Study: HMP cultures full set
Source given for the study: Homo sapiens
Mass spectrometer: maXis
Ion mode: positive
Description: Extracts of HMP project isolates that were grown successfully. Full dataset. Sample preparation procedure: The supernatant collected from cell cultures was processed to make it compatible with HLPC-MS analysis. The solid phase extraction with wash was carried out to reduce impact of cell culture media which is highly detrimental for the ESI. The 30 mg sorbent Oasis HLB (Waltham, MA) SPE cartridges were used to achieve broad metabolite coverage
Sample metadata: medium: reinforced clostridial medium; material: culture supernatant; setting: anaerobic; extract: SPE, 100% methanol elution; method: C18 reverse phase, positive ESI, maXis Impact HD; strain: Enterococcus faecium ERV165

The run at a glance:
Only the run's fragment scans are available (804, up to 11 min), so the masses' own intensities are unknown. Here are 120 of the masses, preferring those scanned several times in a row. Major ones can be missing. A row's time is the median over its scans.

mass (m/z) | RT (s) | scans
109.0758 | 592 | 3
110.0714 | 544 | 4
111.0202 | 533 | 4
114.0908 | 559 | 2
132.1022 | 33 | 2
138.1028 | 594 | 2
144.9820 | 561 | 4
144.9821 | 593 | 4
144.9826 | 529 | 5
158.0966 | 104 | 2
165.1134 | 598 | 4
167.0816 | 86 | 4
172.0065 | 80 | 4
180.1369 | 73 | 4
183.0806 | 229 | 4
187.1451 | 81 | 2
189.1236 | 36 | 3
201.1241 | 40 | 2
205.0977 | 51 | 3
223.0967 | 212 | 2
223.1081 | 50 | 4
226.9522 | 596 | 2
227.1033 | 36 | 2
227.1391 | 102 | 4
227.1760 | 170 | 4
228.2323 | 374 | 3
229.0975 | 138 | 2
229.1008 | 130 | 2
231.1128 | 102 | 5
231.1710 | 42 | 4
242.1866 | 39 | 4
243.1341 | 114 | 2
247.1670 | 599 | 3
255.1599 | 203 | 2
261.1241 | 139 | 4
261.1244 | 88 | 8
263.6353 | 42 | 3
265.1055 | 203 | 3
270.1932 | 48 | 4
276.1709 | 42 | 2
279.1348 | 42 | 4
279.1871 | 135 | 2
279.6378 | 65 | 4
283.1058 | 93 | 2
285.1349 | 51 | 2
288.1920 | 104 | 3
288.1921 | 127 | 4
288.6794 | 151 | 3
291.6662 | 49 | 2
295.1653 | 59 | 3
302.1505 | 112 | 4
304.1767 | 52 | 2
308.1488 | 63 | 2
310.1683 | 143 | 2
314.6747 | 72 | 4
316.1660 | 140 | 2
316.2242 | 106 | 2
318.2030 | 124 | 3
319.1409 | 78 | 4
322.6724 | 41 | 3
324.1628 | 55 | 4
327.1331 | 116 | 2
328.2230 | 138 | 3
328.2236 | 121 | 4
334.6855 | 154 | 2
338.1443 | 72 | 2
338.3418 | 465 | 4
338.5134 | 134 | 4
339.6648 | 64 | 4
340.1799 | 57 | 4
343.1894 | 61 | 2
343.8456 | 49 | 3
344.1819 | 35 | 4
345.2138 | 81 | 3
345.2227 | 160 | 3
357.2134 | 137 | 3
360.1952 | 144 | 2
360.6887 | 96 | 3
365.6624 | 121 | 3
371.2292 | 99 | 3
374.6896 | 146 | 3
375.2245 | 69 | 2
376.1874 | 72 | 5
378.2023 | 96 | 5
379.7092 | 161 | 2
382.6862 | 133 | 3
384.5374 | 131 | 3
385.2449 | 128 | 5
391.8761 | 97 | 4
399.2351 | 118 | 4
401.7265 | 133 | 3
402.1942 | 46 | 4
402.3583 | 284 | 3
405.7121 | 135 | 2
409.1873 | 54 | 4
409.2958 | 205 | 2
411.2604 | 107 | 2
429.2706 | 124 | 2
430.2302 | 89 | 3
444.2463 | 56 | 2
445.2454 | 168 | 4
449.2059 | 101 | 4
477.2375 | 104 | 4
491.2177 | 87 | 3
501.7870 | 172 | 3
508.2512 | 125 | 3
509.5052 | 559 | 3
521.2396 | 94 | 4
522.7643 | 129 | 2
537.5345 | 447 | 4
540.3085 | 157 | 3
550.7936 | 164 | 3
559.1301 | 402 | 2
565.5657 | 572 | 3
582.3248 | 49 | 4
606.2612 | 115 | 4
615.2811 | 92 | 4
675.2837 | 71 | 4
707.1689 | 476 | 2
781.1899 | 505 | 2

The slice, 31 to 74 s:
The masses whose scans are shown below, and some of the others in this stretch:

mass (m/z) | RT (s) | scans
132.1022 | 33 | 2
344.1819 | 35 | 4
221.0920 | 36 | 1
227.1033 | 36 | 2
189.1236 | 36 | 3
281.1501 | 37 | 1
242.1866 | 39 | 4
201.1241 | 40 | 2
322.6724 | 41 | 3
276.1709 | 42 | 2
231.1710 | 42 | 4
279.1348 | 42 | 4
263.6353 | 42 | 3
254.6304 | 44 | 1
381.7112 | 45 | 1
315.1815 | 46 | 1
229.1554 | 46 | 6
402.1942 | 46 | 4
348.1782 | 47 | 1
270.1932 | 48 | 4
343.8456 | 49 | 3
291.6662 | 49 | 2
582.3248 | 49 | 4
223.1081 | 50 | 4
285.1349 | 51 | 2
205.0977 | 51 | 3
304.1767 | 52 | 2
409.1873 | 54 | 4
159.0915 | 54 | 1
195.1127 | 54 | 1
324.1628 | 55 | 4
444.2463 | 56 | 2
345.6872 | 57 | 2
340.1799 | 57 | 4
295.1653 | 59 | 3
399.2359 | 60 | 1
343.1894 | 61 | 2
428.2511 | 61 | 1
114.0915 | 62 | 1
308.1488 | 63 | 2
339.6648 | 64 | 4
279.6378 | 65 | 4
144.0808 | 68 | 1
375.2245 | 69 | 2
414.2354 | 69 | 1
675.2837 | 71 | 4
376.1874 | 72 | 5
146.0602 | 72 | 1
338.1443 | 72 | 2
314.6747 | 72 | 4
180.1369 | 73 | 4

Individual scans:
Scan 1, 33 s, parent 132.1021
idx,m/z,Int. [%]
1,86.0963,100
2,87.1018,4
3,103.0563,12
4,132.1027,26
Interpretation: The ion is C6H14NO2+. Possibly formed in the source.
Peak formulas, by exact mass:
- 132.1027: precursor
- 86.0963: C5H12N+ loss of CH2O2

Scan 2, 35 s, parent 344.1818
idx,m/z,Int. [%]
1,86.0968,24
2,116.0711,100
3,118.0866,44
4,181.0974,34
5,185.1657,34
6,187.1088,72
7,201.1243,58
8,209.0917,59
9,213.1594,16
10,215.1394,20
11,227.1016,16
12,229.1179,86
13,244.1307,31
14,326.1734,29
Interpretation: C15H26N3O6+; most likely C15H25N3O6 as [M+H]+. No structure assigned.
Peak formulas, by exact mass:
- 326.1734: C15H24N3O5+ loss of H2O
- 229.1179: C10H17N2O4+
- 227.1016: C10H15N2O4+
- 215.1394: C10H19N2O3+
- 213.1594: C11H21N2O2+
- 209.0917: C10H13N2O3+
- 201.1243: C9H17N2O3+
- 187.1088: C8H15N2O3+
- 185.1657: C10H21N2O+
- 181.0974: C9H13N2O2+
- 118.0866: C5H12NO2+
- 116.0711: C5H10NO2+
- 86.0968: C5H12N+
Possible structures for C15H25N3O6 [M+H]+ (probability):
- Glu-Val-Pro, CC(C)C(NC(=O)C(N)CCC(=O)O)C(=O)N1CCCC1C(=O)O (0.19)
- none of these (0.81)

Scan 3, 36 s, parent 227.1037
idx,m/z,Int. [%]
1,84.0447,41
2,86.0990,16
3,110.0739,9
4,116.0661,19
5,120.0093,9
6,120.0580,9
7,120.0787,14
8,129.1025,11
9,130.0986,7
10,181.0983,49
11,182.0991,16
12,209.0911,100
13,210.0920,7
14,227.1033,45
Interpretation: The ion is C10H15N2O4+. Possibly formed in the source.
Peak formulas, by exact mass:
- 227.1033: precursor
- 209.0911: C10H13N2O3+ loss of H2O
- 181.0983: C9H13N2O2+ loss of CH2O2
- 129.1025: C6H13N2O+ loss of C4H2O3
- 84.0447: C4H6NO+

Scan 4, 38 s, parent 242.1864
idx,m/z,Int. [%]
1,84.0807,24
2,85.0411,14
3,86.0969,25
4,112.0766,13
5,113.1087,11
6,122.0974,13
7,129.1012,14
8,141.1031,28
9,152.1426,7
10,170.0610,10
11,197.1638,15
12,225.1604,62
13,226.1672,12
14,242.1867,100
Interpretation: Best ion formula, uncertain: C12H24N3O2+.
Peak formulas, by exact mass:
- 242.1867: precursor
- 225.1604: C12H21N2O2+ loss of NH3
- 197.1638: C11H21N2O+ loss of CH3NO
- 152.1426: C10H18N+ loss of C2H6N2O2
- 141.1031: C7H13N2O+
- 129.1012: C6H13N2O+
- 122.0974: C8H12N+
- 112.0766: C6H10NO+
- 86.0969: C5H12N+
- 84.0807: C5H10N+

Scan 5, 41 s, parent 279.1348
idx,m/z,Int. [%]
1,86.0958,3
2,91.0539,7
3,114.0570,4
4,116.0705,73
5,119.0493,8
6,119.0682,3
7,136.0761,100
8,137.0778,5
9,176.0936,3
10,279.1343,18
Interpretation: Level 3: C14H18N2O4 | [M+H]+ | tyrosyl-proline or isomer | NC(Cc1ccc(O)cc1)C(=O)N1CCCC1C(=O)O.
Peak formulas, by exact mass:
- 279.1343: precursor
- 136.0761: C8H10NO+
- 119.0493: C8H7O+
- 116.0705: C5H10NO2+
- 91.0539: C7H7+
- 86.0958: C5H12N+

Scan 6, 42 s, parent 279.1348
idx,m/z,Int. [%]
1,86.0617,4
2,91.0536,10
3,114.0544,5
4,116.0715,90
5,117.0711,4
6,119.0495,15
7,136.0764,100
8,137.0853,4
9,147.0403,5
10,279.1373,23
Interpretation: C14H18N2O4, [M+H]+: tyrosyl-proline or an isomer (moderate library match). NC(Cc1ccc(O)cc1)C(=O)N1CCCC1C(=O)O.
Peak formulas, by exact mass:
- 147.0403: C4H7N2O4+
- 136.0764: C8H10NO+
- 119.0495: C8H7O+
- 116.0715: C5H10NO2+
- 114.0544: C5H8NO2+
- 91.0536: C7H7+

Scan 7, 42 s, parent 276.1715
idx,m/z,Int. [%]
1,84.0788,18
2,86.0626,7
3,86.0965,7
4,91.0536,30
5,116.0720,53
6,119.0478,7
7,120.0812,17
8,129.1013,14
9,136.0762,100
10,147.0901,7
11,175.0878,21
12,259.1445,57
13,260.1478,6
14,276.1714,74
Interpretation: The ion is C15H22N3O2+.
Peak formulas, by exact mass:
- 276.1714: precursor
- 259.1445: C15H19N2O2+ loss of NH3
- 175.0878: C10H11N2O+
- 136.0762: C8H10NO+
- 129.1013: C6H13N2O+
- 120.0812: C8H10N+
- 91.0536: C7H7+
- 86.0965: C5H12N+
Possible structures for C15H21N3O2 [M+H]+ (probability):
- 3-(4-aminobutyl)-6-benzylpiperazine-2,5-dione, NCCCCC1NC(=O)C(Cc2ccccc2)NC1=O (0.22)
- CC(C)C1(C)N=C(C(N)Cc2ccc(O)cc2)NC1=O (0.06)
- none of these (0.72)

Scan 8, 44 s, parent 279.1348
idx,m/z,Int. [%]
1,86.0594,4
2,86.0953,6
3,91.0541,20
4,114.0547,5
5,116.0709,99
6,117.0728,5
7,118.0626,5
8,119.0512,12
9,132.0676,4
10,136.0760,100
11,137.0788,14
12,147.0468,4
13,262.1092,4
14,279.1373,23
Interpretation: [M+H]+ of C14H18N2O4. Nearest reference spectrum tyrosyl-proline, NC(Cc1ccc(O)cc1)C(=O)N1CCCC1C(=O)O; the fit is partial, so an isomer is as likely.
Peak formulas, by exact mass:
- 262.1092: C14H16NO4+ loss of NH3
- 136.0760: C8H10NO+
- 116.0709: C5H10NO2+
- 114.0547: C5H8NO2+
- 91.0541: C7H7+
- 86.0953: C5H12N+

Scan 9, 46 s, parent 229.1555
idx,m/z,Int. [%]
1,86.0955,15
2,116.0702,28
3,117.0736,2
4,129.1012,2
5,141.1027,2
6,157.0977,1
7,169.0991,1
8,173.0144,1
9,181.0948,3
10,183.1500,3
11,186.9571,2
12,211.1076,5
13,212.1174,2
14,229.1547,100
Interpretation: C11H21N2O3+; most likely C11H20N2O3 as [M+H]+. No structure assigned.
Peak formulas, by exact mass:
- 229.1547: precursor
- 183.1500: C10H19N2O+ loss of CH2O2
- 157.0977: C7H13N2O2+ loss of C4H8O
- 141.1027: C7H13N2O+ loss of C4H8O2
- 129.1012: C6H13N2O+
- 116.0702: C5H10NO2+
- 86.0955: C5H12N+
Possible structures for C11H20N2O3 [M+H]+ (probability):
- H-Ile-Pro-OH, CCC(C)C(N)C(=O)N1CCCC1C(=O)O (0.16)
- Leucylproline, CC(C)CC(N)C(=O)N1CCCC1C(=O)O (0.14)
- none of these (0.70)

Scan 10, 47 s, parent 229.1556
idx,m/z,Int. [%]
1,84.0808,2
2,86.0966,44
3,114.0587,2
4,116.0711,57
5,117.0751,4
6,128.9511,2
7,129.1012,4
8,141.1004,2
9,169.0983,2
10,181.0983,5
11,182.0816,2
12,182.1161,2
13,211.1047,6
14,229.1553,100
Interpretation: C11H21N2O3+; most likely C11H20N2O3 as [M+H]+. No structure assigned.
Peak formulas, by exact mass:
- 229.1553: precursor
- 181.0983: C9H13N2O2+
- 169.0983: C8H13N2O2+ loss of C3H8O
- 129.1012: C6H13N2O+
- 116.0711: C5H10NO2+
- 86.0966: C5H12N+
Possible structures for C11H20N2O3 [M+H]+ (probability):
- H-Ile-Pro-OH, CCC(C)C(N)C(=O)N1CCCC1C(=O)O (0.18)
- Leucylproline, CC(C)CC(N)C(=O)N1CCCC1C(=O)O (0.14)
- none of these (0.68)

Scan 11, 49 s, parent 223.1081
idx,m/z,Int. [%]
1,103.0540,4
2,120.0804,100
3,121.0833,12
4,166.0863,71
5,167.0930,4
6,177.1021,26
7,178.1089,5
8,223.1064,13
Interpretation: C11H14N2O3, seen as [M+H]+. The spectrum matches Glycyl-L-phenylalanine, NCC(=O)NC(Cc1ccccc1)C(=O)O (MSI level 2).
Peak formulas, by exact mass:
- 223.1064: precursor
- 177.1021: C10H13N2O+ loss of CH2O2
- 166.0863: C9H12NO2+ (piece *NC(Cc1ccccc1)C(=O)O)
- 120.0804: C8H10N+ phenylalanine immonium
- 103.0540: C8H7+

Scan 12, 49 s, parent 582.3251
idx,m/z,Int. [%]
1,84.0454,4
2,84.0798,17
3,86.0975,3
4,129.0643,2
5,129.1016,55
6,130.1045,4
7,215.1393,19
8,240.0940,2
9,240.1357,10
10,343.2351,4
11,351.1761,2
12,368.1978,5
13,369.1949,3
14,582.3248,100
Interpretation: C26H44N7O8+; most likely C26H43N7O8 as [M+H]+. No structure assigned.
Peak formulas, by exact mass:
- 582.3248: precursor
- 343.2351: C16H31N4O4+
- 240.0940: C5H14N5O6+
- 215.1393: C10H19N2O3+
- 129.1016: C6H13N2O+
- 86.0975: C5H12N+
- 84.0798: C5H10N+
- 84.0454: C4H6NO+

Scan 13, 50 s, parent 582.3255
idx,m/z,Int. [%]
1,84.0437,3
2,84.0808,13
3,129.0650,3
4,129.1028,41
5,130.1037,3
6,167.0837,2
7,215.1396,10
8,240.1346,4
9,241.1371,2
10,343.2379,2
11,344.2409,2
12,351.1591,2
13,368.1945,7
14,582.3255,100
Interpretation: C26H44N7O8+; most likely C26H43N7O8 as [M+H]+. No structure assigned.
Peak formulas, by exact mass:
- 582.3255: precursor
- 368.1945: C16H26N5O5+
- 343.2379: C21H31N2O2+
- 240.1346: C11H18N3O3+
- 215.1396: C10H19N2O3+
- 129.1028: C6H13N2O+
- 129.0650: C5H9N2O2+
- 84.0808: C5H10N+
- 84.0437: C4H6NO+

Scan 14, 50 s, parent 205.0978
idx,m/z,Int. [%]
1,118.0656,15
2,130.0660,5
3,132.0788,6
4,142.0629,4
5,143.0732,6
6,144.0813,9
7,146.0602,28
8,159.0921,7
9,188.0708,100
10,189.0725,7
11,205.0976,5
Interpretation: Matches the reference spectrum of Tryptophan. Formula C11H12N2O2, ion [M+H]+, structure NC(Cc1c[nH]c2ccccc12)C(=O)O. Ambiguous: O=C(O)CNCc1c[nH]c2ccccc12 fits too.
Peak formulas, by exact mass:
- 205.0976: precursor
- 188.0708: C11H10NO2+ loss of NH3
- 159.0921: C10H11N2+ loss of CH2O2
- 146.0602: C9H8NO+ loss of C2H5NO
- 144.0813: C10H10N+ loss of CH3NO2
- 130.0660: C9H8N+ loss of C2H5NO2
- 118.0656: C8H8N+ loss of C3H5NO2

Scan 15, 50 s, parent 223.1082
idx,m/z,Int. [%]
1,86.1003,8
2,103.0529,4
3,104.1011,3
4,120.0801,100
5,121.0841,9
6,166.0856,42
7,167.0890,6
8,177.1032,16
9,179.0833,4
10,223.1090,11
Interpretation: Glycyl-phenylalanine, NCC(=O)NC(Cc1ccccc1)C(=O)O or a close isomer (C11H14N2O3, [M+H]+).
Peak formulas, by exact mass:
- 223.1090: precursor
- 177.1032: C10H13N2O+ loss of CH2O2
- 166.0856: C9H12NO2+ loss of C2H3NO
- 120.0801: C8H10N+

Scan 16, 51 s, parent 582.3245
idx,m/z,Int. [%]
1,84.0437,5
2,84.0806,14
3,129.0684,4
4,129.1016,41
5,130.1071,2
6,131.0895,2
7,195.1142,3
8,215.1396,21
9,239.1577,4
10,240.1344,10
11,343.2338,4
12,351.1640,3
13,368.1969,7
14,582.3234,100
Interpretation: C26H44N7O8+; most likely C26H43N7O8 as [M+H]+. No structure assigned.
Peak formulas, by exact mass:
- 582.3234: precursor
- 343.2338: C16H31N4O4+
- 240.1344: C11H18N3O3+
- 215.1396: C10H19N2O3+
- 195.1142: C10H15N2O2+
- 129.1016: C6H13N2O+
- 84.0806: C5H10N+
- 84.0437: C4H6NO+

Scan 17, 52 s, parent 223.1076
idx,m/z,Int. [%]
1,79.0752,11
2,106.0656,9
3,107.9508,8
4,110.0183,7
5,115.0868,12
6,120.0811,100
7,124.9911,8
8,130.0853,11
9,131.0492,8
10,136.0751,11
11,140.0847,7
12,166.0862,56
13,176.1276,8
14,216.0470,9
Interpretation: C11H15N2O3+; most likely C11H14N2O3 as [M+H]+. No structure assigned. Class: Carboxylic acids and derivatives.
Peak formulas, by exact mass:
- 166.0862: C9H12NO2+ loss of C2H3NO
- 136.0751: C8H10NO+ loss of C3H5NO2
- 131.0492: C9H7O+ loss of C2H8N2O2
- 130.0853: C6H12NO2+ loss of C5H3NO
- 120.0811: C8H10N+
- 115.0868: C5H11N2O+
- 106.0656: C7H8N+
Possible structures for C11H14N2O3 [M+H]+ (probability):
- Glycyl-phenylalanine, NCC(=O)NC(Cc1ccccc1)C(=O)O (0.34)
- 2-(methylcarbamoylamino)-3-phenylpropanoic acid, CNC(=O)NC(Cc1ccccc1)C(=O)O (0.10)
- none of these (0.56)

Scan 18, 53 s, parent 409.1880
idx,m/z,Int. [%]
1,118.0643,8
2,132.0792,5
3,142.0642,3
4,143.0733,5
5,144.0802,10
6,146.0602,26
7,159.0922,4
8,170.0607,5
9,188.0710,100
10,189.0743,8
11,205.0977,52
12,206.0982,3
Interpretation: Comes out with scan 14, and the two masses fit one molecule, C11H12N2O2, as [M+H]+ there and [2M+H]+ here. The ion is then C22H25N4O4+.
Peak formulas, by exact mass:
- 205.0977: C11H13N2O2+
- 188.0710: C11H10NO2+
- 170.0607: C11H8NO+
- 146.0602: C9H8NO+
- 144.0802: C10H10N+
- 118.0643: C8H8N+

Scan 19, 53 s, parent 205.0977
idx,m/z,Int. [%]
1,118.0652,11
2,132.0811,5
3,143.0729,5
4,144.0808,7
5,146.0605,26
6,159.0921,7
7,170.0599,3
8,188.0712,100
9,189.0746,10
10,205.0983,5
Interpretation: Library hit: Tryptophan; C11H12N2O2; [M+H]+; NC(Cc1c[nH]c2ccccc12)C(=O)O. The spectrum does not separate it from O=C(O)CNCc1c[nH]c2ccccc12.
Peak formulas, by exact mass:
- 205.0983: precursor
- 188.0712: C11H10NO2+ loss of NH3
- 170.0599: C11H8NO+ loss of H2O + NH3
- 159.0921: C10H11N2+ loss of CH2O2
- 146.0605: C9H8NO+ loss of C2H5NO
- 144.0808: C10H10N+ loss of CH3NO2
- 132.0811: C9H10N+ loss of C2H3NO2
- 118.0652: C8H8N+ loss of C3H5NO2

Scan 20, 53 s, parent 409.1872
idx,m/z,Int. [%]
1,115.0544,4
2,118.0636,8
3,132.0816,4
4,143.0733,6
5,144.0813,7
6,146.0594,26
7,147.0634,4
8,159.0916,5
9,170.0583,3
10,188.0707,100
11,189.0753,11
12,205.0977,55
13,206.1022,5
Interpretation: Comes out with scan 14, and together they fit one molecule, C11H12N2O2, as [M+H]+ there and [2M+H]+ here. So this ion is probably C22H25N4O4+.
Peak formulas, by exact mass:
- 205.0977: C11H13N2O2+
- 188.0707: C11H10NO2+
- 159.0916: C10H11N2+
- 146.0594: C9H8NO+
- 144.0813: C10H10N+
- 132.0816: C9H10N+

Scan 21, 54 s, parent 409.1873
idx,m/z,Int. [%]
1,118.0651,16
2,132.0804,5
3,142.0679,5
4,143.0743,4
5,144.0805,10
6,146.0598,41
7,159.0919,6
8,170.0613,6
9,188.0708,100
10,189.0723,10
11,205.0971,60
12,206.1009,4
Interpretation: Elutes with scan 14, and the two masses fit one molecule, C11H12N2O2, as [M+H]+ there and [2M+H]+ here. That would make the ion C22H25N4O4+.
Peak formulas, by exact mass:
- 205.0971: C11H13N2O2+
- 188.0708: C11H10NO2+
- 170.0613: C11H8NO+
- 159.0919: C10H11N2+
- 146.0598: C9H8NO+
- 144.0805: C10H10N+
- 132.0804: C9H10N+
- 118.0651: C8H8N+

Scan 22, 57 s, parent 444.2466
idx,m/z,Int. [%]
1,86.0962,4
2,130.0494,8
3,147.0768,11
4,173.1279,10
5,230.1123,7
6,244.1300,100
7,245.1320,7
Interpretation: C19H34N5O7+; most likely C19H33N5O7 as [M+H]+. No structure assigned.
Peak formulas, by exact mass:
- 244.1300: C10H18N3O4+
- 230.1123: C9H16N3O4+
- 173.1279: C8H17N2O2+
- 147.0768: C5H11N2O3+
- 130.0494: C5H8NO3+
- 86.0962: C5H12N+
Possible structures for C19H33N5O7 [M+H]+ (probability):
- CCC(C)C(NC(=O)C(N)CO)C(=O)N1CCCC1C(=O)NC(CCC(N)=O)C(=O)O (in silico) (0.13)
- CC(C)CC(NC(=O)C(N)CO)C(=O)N1CCCC1C(=O)NC(CCC(N)=O)C(=O)O (in silico) (0.06)
- none of these (0.81)

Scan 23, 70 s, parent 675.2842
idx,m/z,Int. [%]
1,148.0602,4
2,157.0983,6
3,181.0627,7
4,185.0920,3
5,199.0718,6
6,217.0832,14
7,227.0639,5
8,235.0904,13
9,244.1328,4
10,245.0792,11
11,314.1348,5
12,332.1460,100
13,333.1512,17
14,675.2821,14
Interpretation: The ion is C27H43N6O14+.
Peak formulas, by exact mass:
- 675.2821: precursor
- 332.1460: C13H22N3O7+
- 314.1348: C13H20N3O6+
- 157.0983: C7H13N2O2+

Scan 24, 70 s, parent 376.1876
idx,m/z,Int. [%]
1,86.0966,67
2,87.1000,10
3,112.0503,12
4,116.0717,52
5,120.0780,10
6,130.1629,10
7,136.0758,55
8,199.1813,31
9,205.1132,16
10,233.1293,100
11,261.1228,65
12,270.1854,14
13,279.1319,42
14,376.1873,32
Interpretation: C19H26N3O5+; most likely C19H25N3O5 as [M+H]+. No structure assigned.
Peak formulas, by exact mass:
- 376.1873: precursor
- 279.1319: C14H19N2O4+ loss of C5H7NO
- 270.1854: C18H24NO+
- 261.1228: C14H17N2O3+
- 233.1293: C13H17N2O2+
- 136.0758: C8H10NO+
- 116.0717: C5H10NO2+
- 112.0503: C4H6N3O+
- 86.0966: C5H12N+
Possible structures for C19H25N3O5 [M+H]+ (probability):
- Pro-Tyr-Pro, O=C(NC(Cc1ccc(O)cc1)C(=O)N1CCCC1C(=O)O)C1CCCN1 (0.16)
- none of these (0.84)

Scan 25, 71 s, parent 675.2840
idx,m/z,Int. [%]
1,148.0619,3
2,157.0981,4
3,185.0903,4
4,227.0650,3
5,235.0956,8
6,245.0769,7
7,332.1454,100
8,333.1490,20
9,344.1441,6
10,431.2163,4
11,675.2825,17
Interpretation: C27H43N6O14+; most likely C27H42N6O14 as [M+H]+. No structure assigned. Class: Polypeptides.
Peak formulas, by exact mass:
- 675.2825: precursor
- 235.0956: C13H15O4+
- 157.0981: C7H13N2O2+

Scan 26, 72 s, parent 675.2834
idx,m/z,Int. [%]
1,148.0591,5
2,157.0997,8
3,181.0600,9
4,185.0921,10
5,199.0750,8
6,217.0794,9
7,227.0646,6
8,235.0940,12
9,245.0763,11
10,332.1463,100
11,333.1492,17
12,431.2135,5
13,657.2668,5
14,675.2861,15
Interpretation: C27H43N6O14+; most likely C27H42N6O14 as [M+H]+. No structure assigned.
Peak formulas, by exact mass:
- 675.2861: precursor
- 332.1463: C13H22N3O7+
- 199.0750: C13H11O2+
- 185.0921: C8H13N2O3+
- 181.0600: C8H9N2O3+

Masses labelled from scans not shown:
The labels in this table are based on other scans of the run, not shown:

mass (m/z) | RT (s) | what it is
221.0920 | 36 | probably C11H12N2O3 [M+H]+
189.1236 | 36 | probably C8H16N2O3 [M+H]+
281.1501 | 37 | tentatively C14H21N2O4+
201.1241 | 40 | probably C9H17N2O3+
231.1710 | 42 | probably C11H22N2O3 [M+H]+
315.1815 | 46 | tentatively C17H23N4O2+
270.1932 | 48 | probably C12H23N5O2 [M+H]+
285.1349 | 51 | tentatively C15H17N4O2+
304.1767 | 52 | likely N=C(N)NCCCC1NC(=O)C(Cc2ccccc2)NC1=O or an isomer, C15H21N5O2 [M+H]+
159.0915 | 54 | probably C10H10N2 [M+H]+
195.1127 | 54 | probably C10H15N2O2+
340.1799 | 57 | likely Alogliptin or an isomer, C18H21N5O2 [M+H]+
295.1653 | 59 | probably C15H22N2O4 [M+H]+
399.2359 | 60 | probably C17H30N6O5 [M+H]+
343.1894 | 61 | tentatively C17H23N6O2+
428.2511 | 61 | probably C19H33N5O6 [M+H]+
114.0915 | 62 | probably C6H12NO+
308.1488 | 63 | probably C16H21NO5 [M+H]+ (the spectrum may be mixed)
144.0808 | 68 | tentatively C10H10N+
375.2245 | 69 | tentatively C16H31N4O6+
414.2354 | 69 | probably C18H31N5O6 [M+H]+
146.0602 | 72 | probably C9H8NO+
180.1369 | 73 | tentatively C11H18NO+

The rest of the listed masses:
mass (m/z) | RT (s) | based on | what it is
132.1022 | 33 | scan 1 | C6H14NO2+
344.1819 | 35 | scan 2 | probably C15H25N3O6 [M+H]+
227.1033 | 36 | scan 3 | C10H15N2O4+
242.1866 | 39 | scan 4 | tentatively C12H24N3O2+
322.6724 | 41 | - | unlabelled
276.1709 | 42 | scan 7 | C15H22N3O2+
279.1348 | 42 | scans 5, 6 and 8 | tentatively tyrosyl-proline or an isomer, C14H18N2O4 [M+H]+
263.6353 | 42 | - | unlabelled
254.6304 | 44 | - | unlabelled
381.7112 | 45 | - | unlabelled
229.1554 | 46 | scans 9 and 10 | probably C11H20N2O3 [M+H]+
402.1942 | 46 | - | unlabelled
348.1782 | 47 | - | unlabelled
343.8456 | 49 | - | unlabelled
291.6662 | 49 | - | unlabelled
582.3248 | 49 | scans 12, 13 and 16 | probably C26H43N7O8 [M+H]+
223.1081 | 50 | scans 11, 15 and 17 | putatively Glycyl-L-phenylalanine, C11H14N2O3 [M+H]+
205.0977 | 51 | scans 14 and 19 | putatively Tryptophan or an isomer, C11H12N2O2 [M+H]+
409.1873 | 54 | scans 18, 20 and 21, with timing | probably [2M+H]+ of the molecule that gives 205.0977 (putatively Tryptophan or an isomer)
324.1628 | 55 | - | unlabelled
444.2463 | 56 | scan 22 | probably C19H33N5O7 [M+H]+
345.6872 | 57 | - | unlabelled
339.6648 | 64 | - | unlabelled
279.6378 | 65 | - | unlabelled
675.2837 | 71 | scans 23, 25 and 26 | probably C27H42N6O14 [M+H]+
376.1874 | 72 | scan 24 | probably C19H25N3O5 [M+H]+
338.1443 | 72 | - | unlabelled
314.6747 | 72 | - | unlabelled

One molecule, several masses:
- At 51 s, 2 masses probably come from one molecule, putatively Tryptophan or an isomer (C11H12N2O2): 205.0977 [M+H]+ and 409.1873 [2M+H]+.